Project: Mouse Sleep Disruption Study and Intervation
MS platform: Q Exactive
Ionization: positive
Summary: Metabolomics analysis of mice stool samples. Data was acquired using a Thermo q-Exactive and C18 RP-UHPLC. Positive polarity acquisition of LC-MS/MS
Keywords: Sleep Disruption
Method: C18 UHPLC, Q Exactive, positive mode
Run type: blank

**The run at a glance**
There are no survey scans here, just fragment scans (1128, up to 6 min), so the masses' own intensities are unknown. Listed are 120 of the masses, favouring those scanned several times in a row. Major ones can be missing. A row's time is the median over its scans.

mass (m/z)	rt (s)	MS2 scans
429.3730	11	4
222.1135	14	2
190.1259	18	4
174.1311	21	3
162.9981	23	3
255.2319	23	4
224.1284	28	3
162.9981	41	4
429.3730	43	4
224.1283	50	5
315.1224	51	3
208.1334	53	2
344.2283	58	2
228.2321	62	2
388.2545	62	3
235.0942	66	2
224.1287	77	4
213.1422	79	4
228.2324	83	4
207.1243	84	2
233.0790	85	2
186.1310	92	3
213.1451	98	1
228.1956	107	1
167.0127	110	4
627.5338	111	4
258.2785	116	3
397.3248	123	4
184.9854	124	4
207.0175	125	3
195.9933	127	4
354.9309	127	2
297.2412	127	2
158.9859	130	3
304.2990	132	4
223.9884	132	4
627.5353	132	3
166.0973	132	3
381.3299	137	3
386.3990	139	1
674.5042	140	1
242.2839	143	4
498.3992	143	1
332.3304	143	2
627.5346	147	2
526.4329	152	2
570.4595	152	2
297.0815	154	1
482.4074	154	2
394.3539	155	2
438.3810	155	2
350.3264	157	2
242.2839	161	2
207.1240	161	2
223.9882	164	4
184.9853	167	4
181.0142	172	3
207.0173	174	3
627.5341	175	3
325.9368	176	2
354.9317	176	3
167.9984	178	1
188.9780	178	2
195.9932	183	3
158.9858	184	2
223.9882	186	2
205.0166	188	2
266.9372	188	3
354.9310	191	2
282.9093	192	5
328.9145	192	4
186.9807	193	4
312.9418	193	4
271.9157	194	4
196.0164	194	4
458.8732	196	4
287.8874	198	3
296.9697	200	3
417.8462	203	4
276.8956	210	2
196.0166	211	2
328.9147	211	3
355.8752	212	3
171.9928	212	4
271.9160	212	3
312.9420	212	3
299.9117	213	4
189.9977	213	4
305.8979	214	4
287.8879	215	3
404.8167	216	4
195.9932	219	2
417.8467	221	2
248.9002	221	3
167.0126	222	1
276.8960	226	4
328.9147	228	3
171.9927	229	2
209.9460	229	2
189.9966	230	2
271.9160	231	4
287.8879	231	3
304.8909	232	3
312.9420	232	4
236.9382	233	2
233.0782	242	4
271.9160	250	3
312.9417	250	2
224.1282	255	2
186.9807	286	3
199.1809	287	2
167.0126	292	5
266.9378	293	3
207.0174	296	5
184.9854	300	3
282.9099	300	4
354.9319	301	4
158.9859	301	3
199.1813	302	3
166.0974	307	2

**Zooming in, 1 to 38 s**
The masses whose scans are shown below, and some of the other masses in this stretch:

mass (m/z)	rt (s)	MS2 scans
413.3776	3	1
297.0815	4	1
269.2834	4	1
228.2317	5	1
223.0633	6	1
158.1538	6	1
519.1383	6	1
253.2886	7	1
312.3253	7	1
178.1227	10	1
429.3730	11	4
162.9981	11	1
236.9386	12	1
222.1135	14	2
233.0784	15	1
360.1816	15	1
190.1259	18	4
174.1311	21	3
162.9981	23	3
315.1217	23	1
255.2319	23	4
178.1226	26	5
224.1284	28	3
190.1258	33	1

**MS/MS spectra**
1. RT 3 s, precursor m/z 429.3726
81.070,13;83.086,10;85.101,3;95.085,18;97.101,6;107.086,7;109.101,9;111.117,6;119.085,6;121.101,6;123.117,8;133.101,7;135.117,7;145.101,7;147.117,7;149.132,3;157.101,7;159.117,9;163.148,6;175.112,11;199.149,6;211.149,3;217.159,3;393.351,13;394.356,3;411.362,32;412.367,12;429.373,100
[M+H]+ of C29H48O2; a weak lead is CCC(CCC(C)C1CCC2C3C(=O)C=C4CC(O)CCC4(C)C3CCC12C)C(C)C or something close to it. Class: Steroids and steroid derivatives.
Peaks:
429.373 = precursor
411.362 = C29H47O+ (H2O lost)
393.351 = C29H45+ (2 H2O lost)
217.159 = C15H21O+
211.149 = C16H19+
199.149 = C15H19+
175.112 = C12H15O+
163.148 = C12H19+
159.117 = C12H15+
157.101 = C12H13+
149.132 = C11H17+
147.117 = C11H15+
145.101 = C11H13+
135.117 = C10H15+
133.101 = C10H13+
123.117 = C9H15+
121.101 = C9H13+
119.085 = C9H11+
111.117 = C8H15+
109.101 = C8H13+
107.086 = C8H11+
97.101 = C7H13+
95.085 = C7H11+
85.101 = C6H13+
83.086 = C6H11+
81.070 = C6H9+
Chance of each structure for C29H48O2 [M+H]+:
CCC(CCC(C)C1CCC2C3C(=O)C=C4CC(O)CCC4(C)C3CCC12C)C(C)C (0.24)
6alpha-hydroxystigmast-4-en-3-one, CCC(CCC(C)C1CCC2C3CC(O)C4=CC(=O)CCC4(C)C3CCC12C)C(C)C (0.10)
CCC(CCC(C)C1CCC2C3C(C=O)=C4CC(O)CCC4(C)C3CCC12C)C(C)C (0.05)
not listed (0.61)

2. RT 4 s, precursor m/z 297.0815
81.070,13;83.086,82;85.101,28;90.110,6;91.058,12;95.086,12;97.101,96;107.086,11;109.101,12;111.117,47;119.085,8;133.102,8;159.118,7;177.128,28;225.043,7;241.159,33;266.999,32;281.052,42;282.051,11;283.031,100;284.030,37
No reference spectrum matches. No confident formula.

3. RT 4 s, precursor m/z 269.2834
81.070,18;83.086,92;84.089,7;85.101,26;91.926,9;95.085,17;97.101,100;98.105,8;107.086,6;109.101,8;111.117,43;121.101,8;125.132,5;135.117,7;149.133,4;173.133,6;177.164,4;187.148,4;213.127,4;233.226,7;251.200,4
A weak lead: FOH 18:1, C18H36O, [M+H]+.
Peaks:
125.132 = C9H17+
111.117 = C8H15+
109.101 = C8H13+
97.101 = C7H13+
95.085 = C7H11+
85.101 = C6H13+
83.086 = C6H11+
81.070 = C6H9+

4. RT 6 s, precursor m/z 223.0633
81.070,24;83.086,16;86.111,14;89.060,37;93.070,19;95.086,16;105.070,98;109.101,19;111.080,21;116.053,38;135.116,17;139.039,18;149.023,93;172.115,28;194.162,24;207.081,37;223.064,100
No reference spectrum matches. No confident formula.

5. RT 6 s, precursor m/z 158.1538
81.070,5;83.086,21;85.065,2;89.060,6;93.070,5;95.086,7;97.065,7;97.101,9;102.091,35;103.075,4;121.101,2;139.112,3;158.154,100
C9H20NO+; most likely C9H19NO as [M+H]+. No structure assigned.
Peaks:
158.154 = precursor
102.091 = C5H12NO+ (C4H8 lost)
97.101 = C7H13+ (C2H7NO lost)
95.086 = C7H11+
85.065 = C5H9O+ (C4H11N lost)
83.086 = C6H11+ (C3H9NO lost)
81.070 = C6H9+

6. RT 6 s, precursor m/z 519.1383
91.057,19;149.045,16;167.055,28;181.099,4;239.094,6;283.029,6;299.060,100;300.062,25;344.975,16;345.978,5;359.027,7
Reads as siloxane background ion.

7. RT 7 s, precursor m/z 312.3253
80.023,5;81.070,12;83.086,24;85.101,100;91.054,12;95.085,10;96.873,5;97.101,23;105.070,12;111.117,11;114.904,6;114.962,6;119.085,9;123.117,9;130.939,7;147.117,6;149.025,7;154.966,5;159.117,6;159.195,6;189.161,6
Best ion formula, uncertain: C20H42NO+.
Peaks:
123.117 = C9H15+
111.117 = C8H15+
97.101 = C7H13+
95.085 = C7H11+
85.101 = C6H13+
83.086 = C6H11+
81.070 = C6H9+

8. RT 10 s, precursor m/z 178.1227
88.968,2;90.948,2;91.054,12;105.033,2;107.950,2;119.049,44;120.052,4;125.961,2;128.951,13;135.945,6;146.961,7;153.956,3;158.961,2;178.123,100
The ion is C11H16NO+.
Peaks:
178.123 = precursor
119.049 = C8H7O+ (C3H9N lost)
105.033 = C7H5O+ (C4H11N lost)
91.054 = C7H7+ (C4H9NO lost)

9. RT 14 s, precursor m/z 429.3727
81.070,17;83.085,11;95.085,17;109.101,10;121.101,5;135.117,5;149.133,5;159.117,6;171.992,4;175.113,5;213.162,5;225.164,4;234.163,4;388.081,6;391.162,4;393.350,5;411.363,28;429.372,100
The ion is C29H49O2+. Class: Steroids and steroid derivatives.
Peaks:
429.372 = precursor
411.363 = C29H47O+ (H2O lost)
393.350 = C29H45+ (2 H2O lost)
225.164 = C17H21+
213.162 = C16H21+
175.113 = C12H15O+
159.117 = C12H15+
149.133 = C11H17+
135.117 = C10H15+
121.101 = C9H13+
109.101 = C8H13+
95.085 = C7H11+
83.085 = C6H11+
81.070 = C6H9+

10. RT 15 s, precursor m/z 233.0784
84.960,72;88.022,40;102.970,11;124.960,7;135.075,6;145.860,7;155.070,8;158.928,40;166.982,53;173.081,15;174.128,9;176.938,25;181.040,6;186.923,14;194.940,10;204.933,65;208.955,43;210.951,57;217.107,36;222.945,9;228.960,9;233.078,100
Reads as inorganic or metal-containing ion.

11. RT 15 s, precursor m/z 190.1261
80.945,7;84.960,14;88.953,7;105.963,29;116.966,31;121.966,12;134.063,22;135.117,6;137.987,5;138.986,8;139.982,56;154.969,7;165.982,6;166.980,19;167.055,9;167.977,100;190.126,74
Best ion formula, uncertain: C9H20NOS+. The call may need more than this one scan. Much of the strong signal is not assigned to this ion.

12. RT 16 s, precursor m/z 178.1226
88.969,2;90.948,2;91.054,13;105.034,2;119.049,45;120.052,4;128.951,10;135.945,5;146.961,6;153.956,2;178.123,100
The ion is C11H16NO+.
Peaks:
178.123 = precursor
119.049 = C8H7O+ (C3H9N lost)
105.034 = C7H5O+ (C4H11N lost)
91.054 = C7H7+ (C4H9NO lost)

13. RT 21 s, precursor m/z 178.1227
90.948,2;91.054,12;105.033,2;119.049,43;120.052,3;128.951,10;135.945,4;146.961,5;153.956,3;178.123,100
The ion is C11H16NO+.
Peaks:
178.123 = precursor
119.049 = C8H7O+ (C3H9N lost)
105.033 = C7H5O+ (C4H11N lost)
91.054 = C7H7+ (C4H9NO lost)

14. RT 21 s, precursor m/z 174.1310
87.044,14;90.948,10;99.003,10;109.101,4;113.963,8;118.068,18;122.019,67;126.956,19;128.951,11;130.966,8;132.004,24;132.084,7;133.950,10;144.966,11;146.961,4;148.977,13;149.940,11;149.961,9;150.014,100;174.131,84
Best ion formula, uncertain: C9H20NS+. The call may need more than this one scan. Much of the strong signal is not assigned to this ion.

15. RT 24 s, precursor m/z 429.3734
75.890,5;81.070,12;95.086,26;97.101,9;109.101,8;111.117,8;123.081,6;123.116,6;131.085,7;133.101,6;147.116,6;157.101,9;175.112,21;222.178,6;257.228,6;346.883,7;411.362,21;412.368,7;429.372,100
The ion is C29H49O2+.
Peaks:
429.372 = precursor
412.368 = C29H48O+•
411.362 = C29H47O+ (H2O lost)
257.228 = C19H29+
175.112 = C12H15O+
157.101 = C12H13+
147.116 = C11H15+
133.101 = C10H13+
131.085 = C10H11+
123.116 = C9H15+
123.081 = C8H11O+
111.117 = C8H15+
109.101 = C8H13+
97.101 = C7H13+
95.086 = C7H11+
81.070 = C6H9+

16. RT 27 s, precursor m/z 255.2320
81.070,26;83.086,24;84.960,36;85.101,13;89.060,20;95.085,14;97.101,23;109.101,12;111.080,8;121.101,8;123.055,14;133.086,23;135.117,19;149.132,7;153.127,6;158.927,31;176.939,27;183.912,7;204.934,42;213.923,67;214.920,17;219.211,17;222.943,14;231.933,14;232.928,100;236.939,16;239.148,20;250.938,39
The ion is C16H31O2+. This scan alone may not settle the call. Much of the strong signal is not assigned to this ion.

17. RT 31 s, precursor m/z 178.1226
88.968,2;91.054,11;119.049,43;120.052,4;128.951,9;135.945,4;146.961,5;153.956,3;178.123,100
The ion is C11H16NO+.
Peaks:
178.123 = precursor
119.049 = C8H7O+ (C3H9N lost)
91.054 = C7H7+ (C4H9NO lost)

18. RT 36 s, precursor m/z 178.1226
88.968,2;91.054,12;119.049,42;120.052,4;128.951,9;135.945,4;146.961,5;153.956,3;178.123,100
The ion is C11H16NO+.
Peaks:
178.123 = precursor
119.049 = C8H7O+ (C3H9N lost)
91.054 = C7H7+ (C4H9NO lost)

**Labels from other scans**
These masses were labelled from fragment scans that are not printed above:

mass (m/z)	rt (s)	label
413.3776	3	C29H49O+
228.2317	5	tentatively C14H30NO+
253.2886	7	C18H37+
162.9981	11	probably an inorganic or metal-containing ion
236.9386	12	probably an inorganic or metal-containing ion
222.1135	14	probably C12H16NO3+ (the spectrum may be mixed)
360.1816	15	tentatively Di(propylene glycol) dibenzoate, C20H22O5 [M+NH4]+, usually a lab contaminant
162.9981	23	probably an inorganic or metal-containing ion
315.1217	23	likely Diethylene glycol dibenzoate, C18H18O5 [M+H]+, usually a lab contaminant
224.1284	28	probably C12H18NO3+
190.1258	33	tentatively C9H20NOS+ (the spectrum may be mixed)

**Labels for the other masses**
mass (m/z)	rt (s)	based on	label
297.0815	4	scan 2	unassigned
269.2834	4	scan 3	tentatively FOH 18:1, C18H36O [M+H]+
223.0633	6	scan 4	unassigned
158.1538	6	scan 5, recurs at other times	probably C9H19NO [M+H]+ (perhaps background, or a peak's tail)
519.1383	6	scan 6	probably a siloxane background ion
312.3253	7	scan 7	tentatively C20H42NO+
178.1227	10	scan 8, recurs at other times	C11H16NO+ (perhaps background, or a peak's tail)
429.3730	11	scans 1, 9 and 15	tentatively CCC(CCC(C)C1CCC2C3C(=O)C=C4CC(O)CCC4(C)C3CCC12C)C(C)C or an isomer, C29H48O2 [M+H]+
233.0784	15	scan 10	probably an inorganic or metal-containing ion
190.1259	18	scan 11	tentatively C9H20NOS+ (the spectrum may be mixed)
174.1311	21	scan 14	tentatively C9H20NS+ (the spectrum may be mixed)
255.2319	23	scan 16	probably C16H31O2+ (the spectrum may be mixed)
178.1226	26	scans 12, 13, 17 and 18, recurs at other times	C11H16NO+ (perhaps background, or a peak's tail)